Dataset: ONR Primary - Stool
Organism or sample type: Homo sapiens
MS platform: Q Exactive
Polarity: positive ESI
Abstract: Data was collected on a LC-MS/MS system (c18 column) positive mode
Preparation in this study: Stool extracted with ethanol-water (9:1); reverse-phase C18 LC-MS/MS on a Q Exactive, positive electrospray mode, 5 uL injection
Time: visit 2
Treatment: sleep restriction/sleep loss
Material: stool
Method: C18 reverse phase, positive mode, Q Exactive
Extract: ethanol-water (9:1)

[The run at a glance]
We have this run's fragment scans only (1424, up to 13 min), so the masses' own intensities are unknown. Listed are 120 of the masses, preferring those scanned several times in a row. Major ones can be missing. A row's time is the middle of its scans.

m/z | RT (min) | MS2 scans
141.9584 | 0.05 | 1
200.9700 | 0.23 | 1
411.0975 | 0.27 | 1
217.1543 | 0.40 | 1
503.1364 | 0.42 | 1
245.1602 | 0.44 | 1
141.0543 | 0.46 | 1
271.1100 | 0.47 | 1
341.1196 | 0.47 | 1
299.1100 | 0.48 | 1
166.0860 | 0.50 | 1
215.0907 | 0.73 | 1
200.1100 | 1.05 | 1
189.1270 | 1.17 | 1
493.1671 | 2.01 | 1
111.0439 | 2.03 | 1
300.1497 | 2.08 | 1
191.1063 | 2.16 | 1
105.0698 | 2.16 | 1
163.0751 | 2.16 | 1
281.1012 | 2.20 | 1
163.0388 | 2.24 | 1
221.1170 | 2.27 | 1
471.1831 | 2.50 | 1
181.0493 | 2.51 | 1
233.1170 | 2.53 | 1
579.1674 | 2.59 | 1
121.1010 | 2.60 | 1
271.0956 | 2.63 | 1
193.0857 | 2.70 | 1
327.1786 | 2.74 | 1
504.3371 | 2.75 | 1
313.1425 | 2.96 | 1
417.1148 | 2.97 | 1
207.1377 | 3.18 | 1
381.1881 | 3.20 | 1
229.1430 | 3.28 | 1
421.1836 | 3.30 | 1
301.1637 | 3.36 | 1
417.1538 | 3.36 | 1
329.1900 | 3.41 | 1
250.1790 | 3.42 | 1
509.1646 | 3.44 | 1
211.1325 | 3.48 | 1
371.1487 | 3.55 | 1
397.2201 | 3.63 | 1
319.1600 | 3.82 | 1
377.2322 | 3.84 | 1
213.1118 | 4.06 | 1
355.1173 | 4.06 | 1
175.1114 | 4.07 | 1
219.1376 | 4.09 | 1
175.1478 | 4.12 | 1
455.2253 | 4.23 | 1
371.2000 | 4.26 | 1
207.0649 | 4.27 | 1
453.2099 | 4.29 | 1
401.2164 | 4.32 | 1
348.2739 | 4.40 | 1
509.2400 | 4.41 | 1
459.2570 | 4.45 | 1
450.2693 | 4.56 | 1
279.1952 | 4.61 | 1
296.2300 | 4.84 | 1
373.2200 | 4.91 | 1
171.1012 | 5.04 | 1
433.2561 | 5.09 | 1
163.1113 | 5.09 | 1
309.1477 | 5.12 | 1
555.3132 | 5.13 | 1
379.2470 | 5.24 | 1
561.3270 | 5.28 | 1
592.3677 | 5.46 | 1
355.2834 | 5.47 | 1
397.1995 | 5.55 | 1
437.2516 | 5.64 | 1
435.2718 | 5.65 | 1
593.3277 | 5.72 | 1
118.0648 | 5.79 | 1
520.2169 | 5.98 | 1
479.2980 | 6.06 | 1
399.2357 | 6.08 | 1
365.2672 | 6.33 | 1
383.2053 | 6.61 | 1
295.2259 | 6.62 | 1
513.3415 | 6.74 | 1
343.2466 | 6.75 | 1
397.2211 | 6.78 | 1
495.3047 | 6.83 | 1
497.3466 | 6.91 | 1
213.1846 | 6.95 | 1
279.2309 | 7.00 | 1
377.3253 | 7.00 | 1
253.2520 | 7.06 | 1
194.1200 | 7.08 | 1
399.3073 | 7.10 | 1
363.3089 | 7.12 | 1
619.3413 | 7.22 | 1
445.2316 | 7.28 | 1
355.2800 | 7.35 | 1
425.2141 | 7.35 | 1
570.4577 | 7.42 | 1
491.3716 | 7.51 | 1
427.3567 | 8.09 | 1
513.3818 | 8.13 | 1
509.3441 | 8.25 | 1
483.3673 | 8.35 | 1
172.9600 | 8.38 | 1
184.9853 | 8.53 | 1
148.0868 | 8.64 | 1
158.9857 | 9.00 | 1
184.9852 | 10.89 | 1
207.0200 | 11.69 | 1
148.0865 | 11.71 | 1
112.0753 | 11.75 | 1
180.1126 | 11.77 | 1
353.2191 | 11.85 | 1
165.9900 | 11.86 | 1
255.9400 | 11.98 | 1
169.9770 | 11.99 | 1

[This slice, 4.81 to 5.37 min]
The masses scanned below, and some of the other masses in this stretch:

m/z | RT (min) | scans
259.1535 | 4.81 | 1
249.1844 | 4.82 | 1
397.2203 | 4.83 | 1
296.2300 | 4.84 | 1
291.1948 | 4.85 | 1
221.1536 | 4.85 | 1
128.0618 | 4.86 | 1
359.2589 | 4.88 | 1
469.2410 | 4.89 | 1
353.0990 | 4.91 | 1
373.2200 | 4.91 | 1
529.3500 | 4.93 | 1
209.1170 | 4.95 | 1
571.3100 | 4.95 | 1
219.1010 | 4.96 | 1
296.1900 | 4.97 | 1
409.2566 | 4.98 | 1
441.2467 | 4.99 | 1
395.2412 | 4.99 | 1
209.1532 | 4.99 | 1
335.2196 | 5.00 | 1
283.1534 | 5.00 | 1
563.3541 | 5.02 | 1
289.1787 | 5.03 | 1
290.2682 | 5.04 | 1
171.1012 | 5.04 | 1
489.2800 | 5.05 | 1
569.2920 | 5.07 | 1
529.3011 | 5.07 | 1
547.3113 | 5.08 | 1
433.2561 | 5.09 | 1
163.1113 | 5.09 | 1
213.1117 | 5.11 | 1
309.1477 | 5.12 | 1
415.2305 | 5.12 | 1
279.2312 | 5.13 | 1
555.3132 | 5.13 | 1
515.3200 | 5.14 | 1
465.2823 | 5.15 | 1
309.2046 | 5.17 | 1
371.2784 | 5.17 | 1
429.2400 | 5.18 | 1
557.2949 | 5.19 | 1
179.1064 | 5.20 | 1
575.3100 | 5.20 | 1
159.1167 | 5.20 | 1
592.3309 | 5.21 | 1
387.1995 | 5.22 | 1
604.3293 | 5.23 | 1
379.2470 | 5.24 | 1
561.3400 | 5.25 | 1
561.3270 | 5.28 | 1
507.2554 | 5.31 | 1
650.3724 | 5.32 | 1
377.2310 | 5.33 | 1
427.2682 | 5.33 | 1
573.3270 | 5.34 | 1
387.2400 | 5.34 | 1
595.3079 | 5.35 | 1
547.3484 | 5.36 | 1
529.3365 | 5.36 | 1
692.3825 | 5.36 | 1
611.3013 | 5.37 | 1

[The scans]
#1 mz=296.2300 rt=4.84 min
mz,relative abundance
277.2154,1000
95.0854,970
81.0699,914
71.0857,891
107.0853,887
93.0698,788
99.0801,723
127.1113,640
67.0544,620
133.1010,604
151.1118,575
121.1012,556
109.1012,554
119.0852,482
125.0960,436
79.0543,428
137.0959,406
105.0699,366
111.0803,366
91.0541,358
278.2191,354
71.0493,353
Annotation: C18H31O3+; most likely C18H30O3 as [M+H]+. No structure assigned. Confidence 0.72. Likely class: Fatty Acyls. The selected precursor is its M+1 isotope peak.

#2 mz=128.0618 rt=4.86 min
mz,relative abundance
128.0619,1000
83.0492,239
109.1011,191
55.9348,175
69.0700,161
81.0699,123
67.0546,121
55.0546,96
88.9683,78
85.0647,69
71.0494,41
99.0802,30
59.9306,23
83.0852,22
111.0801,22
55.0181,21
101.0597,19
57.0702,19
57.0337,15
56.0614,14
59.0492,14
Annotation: Low-mass fragments fit 67.0546 C5H7+.

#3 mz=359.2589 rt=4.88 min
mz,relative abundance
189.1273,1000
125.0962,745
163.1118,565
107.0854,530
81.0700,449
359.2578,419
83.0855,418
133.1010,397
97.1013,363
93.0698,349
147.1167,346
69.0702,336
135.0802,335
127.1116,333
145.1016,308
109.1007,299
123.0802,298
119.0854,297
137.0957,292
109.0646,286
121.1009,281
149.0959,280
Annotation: Ion formula probably C23H35O3+. Confidence 0.78.
Fragment ions:
  69.0702 = C5H9+
  81.0700 = C6H9+
  83.0855 = C6H11+
  93.0698 = C7H9+
  97.1013 = C7H13+
  107.0854 = C8H11+
  109.0646 = C7H9O+
  109.1007 = C8H13+
  119.0854 = C9H11+
  121.1009 = C9H13+
  123.0802 = C8H11O+
  125.0962 = C8H13O+
  127.1116 = C8H15O+
  133.1010 = C10H13+
  135.0802 = C9H11O+
  137.0957 = C9H13O+
  145.1016 = C11H13+
  147.1167 = C11H15+
  149.0959 = C10H13O+
  163.1118 = C11H15O+
  189.1273 = C13H17O+
  359.2578 = C23H35O3+ precursor

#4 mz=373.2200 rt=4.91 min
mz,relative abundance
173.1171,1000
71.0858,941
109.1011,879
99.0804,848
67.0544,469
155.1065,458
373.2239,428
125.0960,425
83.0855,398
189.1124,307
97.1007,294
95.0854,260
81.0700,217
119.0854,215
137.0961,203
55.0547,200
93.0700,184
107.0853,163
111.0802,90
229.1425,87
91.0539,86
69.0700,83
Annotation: Ion formula probably C19H33O7+. The call may need more than this one scan. Confidence 0.65.
Fragment ions:
  55.0547 = C4H7+
  67.0544 = C5H7+
  69.0700 = C5H9+
  71.0858 = C5H11+
  81.0700 = C6H9+
  83.0855 = C6H11+
  91.0539 = C7H7+
  93.0700 = C7H9+
  95.0854 = C7H11+
  97.1007 = C7H13+
  99.0804 = C6H11O+
  107.0853 = C8H11+
  109.1011 = C8H13+
  111.0802 = C7H11O+
  119.0854 = C9H11+
  125.0960 = C8H13O+
  137.0961 = C9H13O+
  155.1065 = C9H15O2+
  173.1171 = C9H17O3+
  189.1124 = C9H17O4+
  229.1425 = C12H21O4+
  373.2239 = C19H33O7+ precursor

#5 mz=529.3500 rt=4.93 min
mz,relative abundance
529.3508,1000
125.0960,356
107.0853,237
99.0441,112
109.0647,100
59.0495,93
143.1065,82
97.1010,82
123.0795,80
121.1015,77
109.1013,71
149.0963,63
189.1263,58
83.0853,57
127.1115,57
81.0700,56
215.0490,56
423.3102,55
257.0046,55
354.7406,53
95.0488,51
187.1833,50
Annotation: Ion formula probably C30H50NaO6+. This ion alone may not settle the call. Confidence 0.71.
Fragment ions:
  59.0495 = C3H7O+
  81.0700 = C6H9+
  83.0853 = C6H11+
  95.0488 = C6H7O+
  97.1010 = C7H13+
  99.0441 = C5H7O2+
  107.0853 = C8H11+
  109.0647 = C7H9O+
  109.1013 = C8H13+
  121.1015 = C9H13+
  123.0795 = C8H11O+
  125.0960 = C8H13O+
  127.1115 = C8H15O+
  143.1065 = C8H15O2+
  149.0963 = C10H13O+
  189.1263 = C13H17O+
  423.3102 = C25H43O5+
  529.3508 = C30H50NaO6+ precursor

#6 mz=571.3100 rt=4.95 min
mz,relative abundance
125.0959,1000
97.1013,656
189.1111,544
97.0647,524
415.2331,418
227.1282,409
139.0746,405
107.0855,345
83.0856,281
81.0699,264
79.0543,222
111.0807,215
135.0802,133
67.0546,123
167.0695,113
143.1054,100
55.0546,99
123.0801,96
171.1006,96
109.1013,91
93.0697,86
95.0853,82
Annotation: C29H47O11+; most likely C29H46O11 as [M+H]+. No structure assigned. Confidence 0.73.
Fragment ions:
  55.0546 = C4H7+
  67.0546 = C5H7+
  79.0543 = C6H7+
  81.0699 = C6H9+
  83.0856 = C6H11+
  93.0697 = C7H9+
  95.0853 = C7H11+
  97.0647 = C6H9O+
  97.1013 = C7H13+
  107.0855 = C8H11+
  109.1013 = C8H13+
  111.0807 = C7H11O+
  123.0801 = C8H11O+
  125.0959 = C8H13O+
  135.0802 = C9H11O+
  139.0746 = C8H11O2+
  167.0695 = C9H11O3+
  171.1006 = C9H15O3+
  189.1111 = C9H17O4+
  227.1282 = C12H19O4+
  415.2331 = C21H35O8+

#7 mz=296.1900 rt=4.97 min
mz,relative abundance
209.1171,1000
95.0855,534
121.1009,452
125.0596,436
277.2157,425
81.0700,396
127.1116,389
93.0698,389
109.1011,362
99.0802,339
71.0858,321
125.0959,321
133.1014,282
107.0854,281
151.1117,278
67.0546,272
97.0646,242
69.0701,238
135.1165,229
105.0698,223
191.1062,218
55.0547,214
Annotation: Low-mass fragments fit 135.1165 C10H15+, 133.1014 C10H13+, 121.1009 C9H13+, 109.1011 C8H13+, 107.0854 C8H11+, 105.0698 C8H9+, 95.0855 C7H11+, 93.0698 C7H9+, 81.0700 C6H9+, 71.0858 C5H11+, 69.0701 C5H9+, 67.0546 C5H7+, 55.0547 C4H7+.

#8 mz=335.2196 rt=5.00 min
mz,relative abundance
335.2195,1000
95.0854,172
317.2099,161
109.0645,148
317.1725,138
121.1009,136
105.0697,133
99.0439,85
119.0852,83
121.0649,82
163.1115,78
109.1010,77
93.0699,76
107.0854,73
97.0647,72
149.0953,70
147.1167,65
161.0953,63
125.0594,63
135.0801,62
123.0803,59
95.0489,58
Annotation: Ion formula probably C20H31O4+. This scan alone may not settle the call. Confidence 0.74.
Fragment ions:
  93.0699 = C7H9+
  95.0489 = C6H7O+
  95.0854 = C7H11+
  97.0647 = C6H9O+
  99.0439 = C5H7O2+
  105.0697 = C8H9+
  107.0854 = C8H11+
  109.0645 = C7H9O+
  109.1010 = C8H13+
  119.0852 = C9H11+
  121.0649 = C8H9O+
  121.1009 = C9H13+
  123.0803 = C8H11O+
  125.0594 = C7H9O2+
  135.0801 = C9H11O+
  147.1167 = C11H15+
  149.0953 = C10H13O+
  161.0953 = C11H13O+
  163.1115 = C11H15O+
  317.2099 = C20H29O3+ loss of H2O
  335.2195 = C20H31O4+ precursor

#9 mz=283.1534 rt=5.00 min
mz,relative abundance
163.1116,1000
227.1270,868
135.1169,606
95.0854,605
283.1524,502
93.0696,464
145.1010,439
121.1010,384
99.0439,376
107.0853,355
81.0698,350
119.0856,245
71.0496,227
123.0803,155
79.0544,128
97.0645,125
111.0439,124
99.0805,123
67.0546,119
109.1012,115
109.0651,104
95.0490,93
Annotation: C15H23O5+; most likely C15H22O5 as [M+H]+. No structure assigned. Confidence 0.79.
Fragment ions:
  67.0546 = C5H7+
  71.0496 = C4H7O+
  79.0544 = C6H7+
  81.0698 = C6H9+
  93.0696 = C7H9+
  95.0490 = C6H7O+
  95.0854 = C7H11+
  97.0645 = C6H9O+
  99.0439 = C5H7O2+
  99.0805 = C6H11O+
  107.0853 = C8H11+
  109.0651 = C7H9O+
  109.1012 = C8H13+
  111.0439 = C6H7O2+
  119.0856 = C9H11+
  121.1010 = C9H13+
  123.0803 = C8H11O+
  135.1169 = C10H15+
  145.1010 = C11H13+
  163.1116 = C11H15O+
  227.1270 = C12H19O4+ loss of C3H4O
  283.1524 = C15H23O5+ precursor

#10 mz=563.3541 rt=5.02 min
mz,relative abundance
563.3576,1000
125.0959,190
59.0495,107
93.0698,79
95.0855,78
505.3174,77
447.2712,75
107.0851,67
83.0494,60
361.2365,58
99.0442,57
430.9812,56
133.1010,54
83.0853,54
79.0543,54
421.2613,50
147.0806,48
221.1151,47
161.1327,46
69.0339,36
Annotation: Ion formula probably C30H52NaO8+. Confidence 0.61.
Fragment ions:
  59.0495 = C3H7O+
  69.0339 = C4H5O+
  79.0543 = C6H7+
  83.0494 = C5H7O+
  83.0853 = C6H11+
  93.0698 = C7H9+
  95.0855 = C7H11+
  99.0442 = C5H7O2+
  107.0851 = C8H11+
  125.0959 = C8H13O+
  133.1010 = C10H13+
  147.0806 = C10H11O+
  161.1327 = C12H17+
  221.1151 = C11H18NaO3+
  361.2365 = C22H33O4+
  447.2712 = C24H40NaO6+
  563.3576 = C30H52NaO8+ precursor

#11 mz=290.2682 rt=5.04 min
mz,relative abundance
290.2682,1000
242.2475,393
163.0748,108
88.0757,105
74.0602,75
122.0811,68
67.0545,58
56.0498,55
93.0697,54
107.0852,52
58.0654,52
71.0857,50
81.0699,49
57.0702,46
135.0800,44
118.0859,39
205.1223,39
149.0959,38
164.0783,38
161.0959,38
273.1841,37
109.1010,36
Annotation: Ion formula probably C16H36NO3+. Confidence 0.86.
Candidates for C16H32O3 [M+NH4]+, with the chance of each:
  16-hydroxypalmitic acid, O=C(O)CCCCCCCCCCCCCCCO 10%
  hydroxyhexadecanoate, CCCCCCCCCCCCCCC(O)C(=O)O 3%
  none of these 87%
Fragment ions:
  56.0498 = C3H6N+
  57.0702 = C4H9+
  58.0654 = C3H8N+
  67.0545 = C5H7+
  71.0857 = C5H11+
  74.0602 = C3H8NO+
  81.0699 = C6H9+
  88.0757 = C4H10NO+
  93.0697 = C7H9+
  107.0852 = C8H11+
  109.1010 = C8H13+
  118.0859 = C5H12NO2+
  122.0811 = C4H12NO3+
  242.2475 = C15H32NO+ loss of CH4O2
  290.2682 = C16H36NO3+ precursor

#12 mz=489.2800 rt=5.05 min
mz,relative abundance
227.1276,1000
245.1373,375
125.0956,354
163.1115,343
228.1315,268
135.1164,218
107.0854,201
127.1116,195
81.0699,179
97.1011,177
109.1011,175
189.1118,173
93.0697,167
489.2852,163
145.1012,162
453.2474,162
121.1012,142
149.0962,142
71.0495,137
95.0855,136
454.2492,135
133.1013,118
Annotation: Ion formula probably C26H42NaO7+. Confidence 0.63.
Fragment ions:
  71.0495 = C4H7O+
  81.0699 = C6H9+
  93.0697 = C7H9+
  95.0855 = C7H11+
  97.1011 = C7H13+
  107.0854 = C8H11+
  109.1011 = C8H13+
  121.1012 = C9H13+
  125.0956 = C8H13O+
  127.1116 = C8H15O+
  133.1013 = C10H13+
  135.1164 = C10H15+
  145.1012 = C11H13+
  149.0962 = C10H13O+
  163.1115 = C11H15O+
  189.1118 = C9H17O4+
  227.1276 = C12H19O4+
  245.1373 = C12H21O5+
  489.2852 = C26H42NaO7+ precursor

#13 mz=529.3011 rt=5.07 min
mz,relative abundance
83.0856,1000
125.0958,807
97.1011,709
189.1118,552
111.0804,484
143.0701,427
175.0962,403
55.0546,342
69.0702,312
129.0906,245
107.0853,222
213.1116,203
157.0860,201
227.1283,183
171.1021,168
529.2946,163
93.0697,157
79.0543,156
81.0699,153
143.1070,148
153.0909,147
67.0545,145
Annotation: Low-mass fragments fit 171.1021 C9H15O3+, 157.0860 C8H13O3+, 143.1070 C8H15O2+, 143.0701 C7H11O3+, 129.0906 C7H13O2+, 125.0958 C8H13O+, 111.0804 C7H11O+, 107.0853 C8H11+, 97.1011 C7H13+, 93.0697 C7H9+, 83.0856 C6H11+, 81.0699 C6H9+, 79.0543 C6H7+, 69.0702 C5H9+, 67.0545 C5H7+, 55.0546 C4H7+. Ranked ion formulas (unconfirmed): C27H45O10+, score 0.46; C28H41N4O6+, score 0.22.

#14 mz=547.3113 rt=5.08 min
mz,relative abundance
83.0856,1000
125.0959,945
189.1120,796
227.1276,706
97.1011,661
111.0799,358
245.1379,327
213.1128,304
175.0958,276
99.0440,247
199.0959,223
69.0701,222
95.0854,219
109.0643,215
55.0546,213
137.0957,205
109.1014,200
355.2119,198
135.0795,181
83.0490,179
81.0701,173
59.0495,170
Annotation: Ion formula probably C27H47O11+.
Fragment ions:
  55.0546 = C4H7+
  59.0495 = C3H7O+
  69.0701 = C5H9+
  81.0701 = C6H9+
  83.0490 = C5H7O+
  83.0856 = C6H11+
  95.0854 = C7H11+
  97.1011 = C7H13+
  99.0440 = C5H7O2+
  109.0643 = C7H9O+
  109.1014 = C8H13+
  111.0799 = C7H11O+
  125.0959 = C8H13O+
  135.0795 = C9H11O+
  137.0957 = C9H13O+
  175.0958 = C8H15O4+
  189.1120 = C9H17O4+
  199.0959 = C10H15O4+
  213.1128 = C11H17O4+
  227.1276 = C12H19O4+
  245.1379 = C12H21O5+
  355.2119 = C19H31O6+

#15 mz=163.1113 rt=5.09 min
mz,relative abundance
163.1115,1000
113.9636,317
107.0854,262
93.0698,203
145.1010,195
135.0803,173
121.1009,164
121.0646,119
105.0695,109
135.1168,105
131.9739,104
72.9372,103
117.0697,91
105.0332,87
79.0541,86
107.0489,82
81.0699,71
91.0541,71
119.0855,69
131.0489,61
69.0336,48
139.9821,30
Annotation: Ion formula C11H15O+; adduct and structure open. Confidence 1.00.
Fragment ions:
  69.0336 = C4H5O+ loss of C7H10
  79.0541 = C6H7+ loss of C5H8O
  81.0699 = C6H9+ loss of C5H6O
  91.0541 = C7H7+ loss of C4H8O
  93.0698 = C7H9+ loss of C4H6O
  105.0332 = C7H5O+ loss of C4H10
  105.0695 = C8H9+ loss of C3H6O
  107.0489 = C7H7O+ loss of C4H8
  107.0854 = C8H11+ loss of C3H4O
  117.0697 = C9H9+ loss of C2H6O
  119.0855 = C9H11+ loss of C2H4O
  121.0646 = C8H9O+ loss of C3H6
  121.1009 = C9H13+ loss of C2H2O
  135.0803 = C9H11O+ loss of C2H4
  135.1168 = C10H15+ loss of CO
  145.1010 = C11H13+ loss of H2O
  163.1115 = C11H15O+ precursor

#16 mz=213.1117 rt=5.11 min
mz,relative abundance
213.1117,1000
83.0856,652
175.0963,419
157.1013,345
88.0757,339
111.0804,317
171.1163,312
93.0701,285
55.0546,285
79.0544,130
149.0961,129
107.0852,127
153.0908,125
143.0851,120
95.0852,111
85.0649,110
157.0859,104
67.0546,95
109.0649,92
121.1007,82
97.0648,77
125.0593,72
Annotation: C11H17O4+; most likely C11H16O4 as [M+H]+. No structure assigned. Confidence 0.73.
Candidates, with the chance of each:
  8-oxo-8-prop-2-ynoxyoctanoic acid, C#CCOC(=O)CCCCCCC(=O)O as [M+H]+ 29%
  8-(oxiran-2-ylmethoxy)-8-oxooctanoic acid, O=C(O)CCCCCCC(=O)OCC1CO1 as [M+H-H2O]+ 7%
  none of these 64%
Fragment ions:
  55.0546 = C4H7+
  67.0546 = C5H7+
  79.0544 = C6H7+
  83.0856 = C6H11+
  85.0649 = C5H9O+
  93.0701 = C7H9+
  95.0852 = C7H11+
  97.0648 = C6H9O+
  107.0852 = C8H11+
  109.0649 = C7H9O+
  111.0804 = C7H11O+
  121.1007 = C9H13+ loss of C2H4O4
  125.0593 = C7H9O2+ loss of C4H8O2
  149.0961 = C10H13O+ loss of CH2O2 + H2O
  153.0908 = C9H13O2+ loss of C2H4O2
  157.0859 = C8H13O3+ loss of C3H4O
  175.0963 = C8H15O4+ loss of C3H2
  213.1117 = C11H17O4+ precursor

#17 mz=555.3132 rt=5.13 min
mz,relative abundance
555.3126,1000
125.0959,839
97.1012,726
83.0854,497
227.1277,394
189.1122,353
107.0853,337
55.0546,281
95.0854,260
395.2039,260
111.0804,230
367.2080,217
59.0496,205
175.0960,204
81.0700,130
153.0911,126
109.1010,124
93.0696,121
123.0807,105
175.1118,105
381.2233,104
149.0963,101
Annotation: Low-mass fragments fit 153.0911 C9H13O2+, 149.0963 C10H13O+, 125.0959 C8H13O+, 123.0807 C8H11O+, 111.0804 C7H11O+, 109.1010 C8H13+, 107.0853 C8H11+, 97.1012 C7H13+, 95.0854 C7H11+, 93.0696 C7H9+, 83.0854 C6H11+, 81.0700 C6H9+, 59.0496 C3H7O+, 55.0546 C4H7+. Ranked ion formulas (unconfirmed): C27H48NaO10+, score 0.31.

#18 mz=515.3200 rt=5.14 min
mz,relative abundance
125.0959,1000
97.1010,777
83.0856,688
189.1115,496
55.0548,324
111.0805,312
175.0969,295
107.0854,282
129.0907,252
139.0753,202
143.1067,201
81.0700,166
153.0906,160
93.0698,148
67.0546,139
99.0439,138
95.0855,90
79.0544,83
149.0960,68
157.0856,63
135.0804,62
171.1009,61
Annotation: Ranked ion formulas (unconfirmed): C27H47O9+, score 0.82. Top candidate: [M+H]+ of C27H46O9. Under C27H47O9+: fragment formulas: 189.1115 C9H17O4+, 175.0969 C8H15O4+, 171.1009 C9H15O3+, 157.0856 C8H13O3+, 153.0906 C9H13O2+, 149.0960 C10H13O+, 143.1067 C8H15O2+, 139.0753 C8H11O2+, 135.0804 C9H11O+, 129.0907 C7H13O2+, 125.0959 C8H13O+, 111.0805 C7H11O+, 107.0854 C8H11+, 99.0439 C5H7O2+, 97.1010 C7H13+, 95.0855 C7H11+, 93.0698 C7H9+, 83.0856 C6H11+, 81.0700 C6H9+, 79.0544 C6H7+, 67.0546 C5H7+, 55.0548 C4H7+.

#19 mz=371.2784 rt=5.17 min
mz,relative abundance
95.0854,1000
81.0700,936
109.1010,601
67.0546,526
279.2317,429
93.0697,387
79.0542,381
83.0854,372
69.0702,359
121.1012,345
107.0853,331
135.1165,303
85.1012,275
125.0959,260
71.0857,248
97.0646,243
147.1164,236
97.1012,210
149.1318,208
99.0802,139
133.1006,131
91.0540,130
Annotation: C21H39O5+; most likely C21H38O5 as [M+H]+. No structure assigned. Confidence 0.71.
Fragment ions:
  67.0546 = C5H7+
  69.0702 = C5H9+
  71.0857 = C5H11+
  79.0542 = C6H7+
  81.0700 = C6H9+
  83.0854 = C6H11+
  85.1012 = C6H13+
  91.0540 = C7H7+
  93.0697 = C7H9+
  95.0854 = C7H11+
  97.0646 = C6H9O+
  97.1012 = C7H13+
  99.0802 = C6H11O+
  107.0853 = C8H11+
  109.1010 = C8H13+
  121.1012 = C9H13+
  125.0959 = C8H13O+
  133.1006 = C10H13+
  135.1165 = C10H15+
  147.1164 = C11H15+
  149.1318 = C11H17+
  279.2317 = C18H31O2+ loss of C3H8O3

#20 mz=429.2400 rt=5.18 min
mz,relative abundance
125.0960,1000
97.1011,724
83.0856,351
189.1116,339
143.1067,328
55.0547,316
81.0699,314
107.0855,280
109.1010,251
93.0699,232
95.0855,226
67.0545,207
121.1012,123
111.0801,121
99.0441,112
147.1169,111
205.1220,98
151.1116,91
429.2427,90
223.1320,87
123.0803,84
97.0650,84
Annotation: Low-mass fragments fit 151.1116 C10H15O+, 147.1169 C11H15+, 143.1067 C8H15O2+, 125.0960 C8H13O+, 123.0803 C8H11O+, 121.1012 C9H13+, 111.0801 C7H11O+, 109.1010 C8H13+, 107.0855 C8H11+, 99.0441 C5H7O2+, 97.1011 C7H13+, 97.0650 C6H9O+, 95.0855 C7H11+, 93.0699 C7H9+, 83.0856 C6H11+, 81.0699 C6H9+, 67.0545 C5H7+, 55.0547 C4H7+. Ranked ion formulas (unconfirmed): C22H38O6P+, score 0.35. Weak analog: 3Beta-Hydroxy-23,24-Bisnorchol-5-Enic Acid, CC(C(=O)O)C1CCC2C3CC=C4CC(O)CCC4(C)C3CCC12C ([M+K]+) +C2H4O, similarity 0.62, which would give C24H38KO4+.

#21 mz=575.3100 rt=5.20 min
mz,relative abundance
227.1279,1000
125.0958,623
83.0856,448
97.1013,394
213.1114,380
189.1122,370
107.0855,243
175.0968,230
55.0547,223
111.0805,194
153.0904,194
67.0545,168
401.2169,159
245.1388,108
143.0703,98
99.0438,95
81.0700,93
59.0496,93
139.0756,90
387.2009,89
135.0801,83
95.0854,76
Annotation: Low-mass fragments fit 143.0703 C7H11O3+, 139.0756 C8H11O2+, 135.0801 C9H11O+, 125.0958 C8H13O+, 111.0805 C7H11O+, 107.0855 C8H11+, 99.0438 C5H7O2+, 97.1013 C7H13+, 95.0854 C7H11+, 83.0856 C6H11+, 81.0700 C6H9+, 67.0545 C5H7+, 59.0496 C3H7O+, 55.0547 C4H7+. Ranked ion formulas (unconfirmed): C34H43N2O6+, score 0.40.

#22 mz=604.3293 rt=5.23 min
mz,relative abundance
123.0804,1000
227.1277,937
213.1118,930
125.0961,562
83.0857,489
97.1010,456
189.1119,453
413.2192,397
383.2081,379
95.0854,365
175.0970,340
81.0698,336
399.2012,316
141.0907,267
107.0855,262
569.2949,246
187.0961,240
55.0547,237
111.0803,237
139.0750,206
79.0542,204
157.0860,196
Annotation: Low-mass fragments fit 157.0860 C8H13O3+, 141.0907 C8H13O2+, 125.0961 C8H13O+, 123.0804 C8H11O+, 111.0803 C7H11O+, 107.0855 C8H11+, 97.1010 C7H13+, 95.0854 C7H11+, 83.0857 C6H11+, 81.0698 C6H9+, 79.0542 C6H7+, 55.0547 C4H7+. Ranked ion formulas (unconfirmed): C33H50NO7S+, score 0.09.

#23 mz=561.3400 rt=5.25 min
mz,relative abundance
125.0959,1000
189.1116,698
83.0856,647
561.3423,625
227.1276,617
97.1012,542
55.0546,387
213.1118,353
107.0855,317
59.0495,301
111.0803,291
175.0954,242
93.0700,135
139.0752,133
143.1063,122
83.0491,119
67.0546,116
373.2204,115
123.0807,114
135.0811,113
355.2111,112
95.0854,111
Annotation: Ranked ion formulas (unconfirmed): C32H49O8+, score 0.51. Under C32H49O8+: fragments: 373.2204 C19H33O7+, 355.2111 C19H31O6+, 227.1276 C12H19O4+, 213.1118 C11H17O4+, 189.1116 C9H17O4+, 175.0954 C8H15O4+, 143.1063 C8H15O2+, 139.0752 C8H11O2+, 135.0811 C9H11O+, 125.0959 C8H13O+, 123.0807 C8H11O+, 111.0803 C7H11O+, 107.0855 C8H11+, 97.1012 C7H13+, 95.0854 C7H11+, 93.0700 C7H9+, 83.0856 C6H11+, 83.0491 C5H7O+, 67.0546 C5H7+, 59.0495 C3H7O+, 55.0546 C4H7+.

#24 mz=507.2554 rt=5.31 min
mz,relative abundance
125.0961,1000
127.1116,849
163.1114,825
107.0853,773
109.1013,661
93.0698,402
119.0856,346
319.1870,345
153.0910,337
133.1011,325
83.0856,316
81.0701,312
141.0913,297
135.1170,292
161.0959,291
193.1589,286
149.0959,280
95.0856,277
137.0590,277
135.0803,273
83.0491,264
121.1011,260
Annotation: Low-mass fragments fit 163.1114 C11H15O+, 149.0959 C10H13O+, 141.0913 C8H13O2+, 135.1170 C10H15+, 135.0803 C9H11O+, 133.1011 C10H13+, 127.1116 C8H15O+, 125.0961 C8H13O+, 121.1011 C9H13+, 119.0856 C9H11+, 109.1013 C8H13+, 107.0853 C8H11+, 95.0856 C7H11+, 93.0698 C7H9+, 83.0856 C6H11+, 83.0491 C5H7O+, 81.0701 C6H9+. Ranked ion formulas (unconfirmed): C25H40NaO9+, score 0.31.

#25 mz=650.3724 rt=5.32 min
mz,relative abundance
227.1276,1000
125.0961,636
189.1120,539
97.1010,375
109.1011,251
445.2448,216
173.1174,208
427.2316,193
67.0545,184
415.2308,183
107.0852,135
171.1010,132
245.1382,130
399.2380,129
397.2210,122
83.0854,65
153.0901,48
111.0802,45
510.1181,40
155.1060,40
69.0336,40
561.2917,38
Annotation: Ion formula probably C31H56NO13+.
Fragment ions:
  67.0545 = C5H7+
  83.0854 = C6H11+
  97.1010 = C7H13+
  107.0852 = C8H11+
  109.1011 = C8H13+
  111.0802 = C7H11O+
  125.0961 = C8H13O+
  153.0901 = C9H13O2+
  171.1010 = C9H15O3+
  173.1174 = C9H17O3+
  189.1120 = C9H17O4+
  227.1276 = C12H19O4+
  245.1382 = C12H21O5+
  397.2210 = C21H33O7+
  399.2380 = C21H35O7+
  415.2308 = C21H35O8+
  427.2316 = C22H35O8+

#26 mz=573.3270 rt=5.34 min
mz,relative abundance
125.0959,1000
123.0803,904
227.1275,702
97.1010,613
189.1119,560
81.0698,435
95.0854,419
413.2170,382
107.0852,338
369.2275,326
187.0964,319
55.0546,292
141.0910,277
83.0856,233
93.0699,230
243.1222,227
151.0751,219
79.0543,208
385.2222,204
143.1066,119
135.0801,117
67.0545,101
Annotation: Low-mass fragments fit 143.1066 C8H15O2+, 141.0910 C8H13O2+, 135.0801 C9H11O+, 125.0959 C8H13O+, 123.0803 C8H11O+, 107.0852 C8H11+, 97.1010 C7H13+, 95.0854 C7H11+, 93.0699 C7H9+, 83.0856 C6H11+, 81.0698 C6H9+, 79.0543 C6H7+, 67.0545 C5H7+, 55.0546 C4H7+. Ranked ion formulas (unconfirmed): C29H49O11+, score 0.42.

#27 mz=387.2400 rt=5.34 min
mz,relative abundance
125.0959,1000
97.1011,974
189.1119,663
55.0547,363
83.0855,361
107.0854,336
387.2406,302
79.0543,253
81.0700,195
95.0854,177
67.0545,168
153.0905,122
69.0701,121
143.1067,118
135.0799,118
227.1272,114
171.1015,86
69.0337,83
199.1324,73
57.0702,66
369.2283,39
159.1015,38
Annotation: Low-mass fragments fit 171.1015 C9H15O3+, 143.1067 C8H15O2+, 125.0959 C8H13O+, 107.0854 C8H11+, 97.1011 C7H13+, 95.0854 C7H11+, 83.0855 C6H11+, 81.0700 C6H9+, 79.0543 C6H7+, 69.0701 C5H9+, 69.0337 C4H5O+, 67.0545 C5H7+, 57.0702 C4H9+, 55.0547 C4H7+. Ranked ion formulas (unconfirmed): C19H36N2O4P+, score 0.21.

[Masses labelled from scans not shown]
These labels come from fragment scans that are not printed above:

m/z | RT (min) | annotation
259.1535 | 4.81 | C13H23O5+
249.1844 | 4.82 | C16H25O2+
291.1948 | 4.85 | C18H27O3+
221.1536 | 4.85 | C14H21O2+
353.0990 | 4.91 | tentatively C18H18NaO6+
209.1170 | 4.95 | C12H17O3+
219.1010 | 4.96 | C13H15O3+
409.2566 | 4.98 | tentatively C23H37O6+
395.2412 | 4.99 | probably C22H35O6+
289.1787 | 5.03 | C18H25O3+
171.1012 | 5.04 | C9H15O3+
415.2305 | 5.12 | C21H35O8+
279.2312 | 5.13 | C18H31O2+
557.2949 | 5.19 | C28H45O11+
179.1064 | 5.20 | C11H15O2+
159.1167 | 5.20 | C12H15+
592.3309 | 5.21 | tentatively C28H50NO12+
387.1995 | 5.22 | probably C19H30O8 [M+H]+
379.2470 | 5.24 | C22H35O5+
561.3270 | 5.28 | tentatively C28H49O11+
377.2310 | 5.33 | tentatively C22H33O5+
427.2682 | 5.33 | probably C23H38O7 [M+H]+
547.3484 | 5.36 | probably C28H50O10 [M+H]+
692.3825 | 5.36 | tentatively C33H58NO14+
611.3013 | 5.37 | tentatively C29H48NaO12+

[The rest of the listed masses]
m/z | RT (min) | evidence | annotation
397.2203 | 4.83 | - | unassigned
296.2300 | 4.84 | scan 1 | perhaps an isotope peak of C18H31O3+
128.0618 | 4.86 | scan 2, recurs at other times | unassigned (perhaps background, or a peak's tail)
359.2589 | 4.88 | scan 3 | tentatively C23H35O3+
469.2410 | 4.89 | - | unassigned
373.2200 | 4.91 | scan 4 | tentatively C19H33O7+
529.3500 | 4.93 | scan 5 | tentatively C30H50NaO6+
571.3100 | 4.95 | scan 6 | probably C29H46O11 [M+H]+
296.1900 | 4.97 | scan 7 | unassigned
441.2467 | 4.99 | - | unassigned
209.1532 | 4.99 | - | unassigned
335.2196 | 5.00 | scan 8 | tentatively C20H31O4+
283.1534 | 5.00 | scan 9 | probably C15H22O5 [M+H]+
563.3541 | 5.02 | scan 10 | tentatively C30H52NaO8+
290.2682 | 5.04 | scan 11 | tentatively C16H36NO3+
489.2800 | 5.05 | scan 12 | tentatively C26H42NaO7+
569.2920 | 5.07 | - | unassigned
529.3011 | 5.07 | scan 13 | unassigned
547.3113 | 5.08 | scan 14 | tentatively C27H47O11+
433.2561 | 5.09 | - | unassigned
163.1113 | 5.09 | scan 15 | C11H15O+
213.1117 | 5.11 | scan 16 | probably C11H16O4 [M+H]+
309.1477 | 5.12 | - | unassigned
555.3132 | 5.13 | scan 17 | unassigned
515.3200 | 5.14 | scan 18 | unassigned
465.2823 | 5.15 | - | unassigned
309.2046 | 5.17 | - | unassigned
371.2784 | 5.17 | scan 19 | probably C21H38O5 [M+H]+
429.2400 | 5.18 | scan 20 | unassigned
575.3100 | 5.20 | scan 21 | unassigned
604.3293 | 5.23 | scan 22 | unassigned
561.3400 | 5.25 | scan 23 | unassigned
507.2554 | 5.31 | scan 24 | unassigned
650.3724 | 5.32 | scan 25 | tentatively C31H56NO13+
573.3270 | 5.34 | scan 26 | unassigned
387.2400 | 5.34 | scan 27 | unassigned
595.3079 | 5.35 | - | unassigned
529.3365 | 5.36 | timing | probably [M+H-H2O]+ of the molecule that gives 547.3484 (C28H50O10)

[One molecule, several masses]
- At 5.36 min, 2 masses probably come from one molecule, C28H50O10: 547.3484 [M+H]+ and 529.3365 [M+H-H2O]+.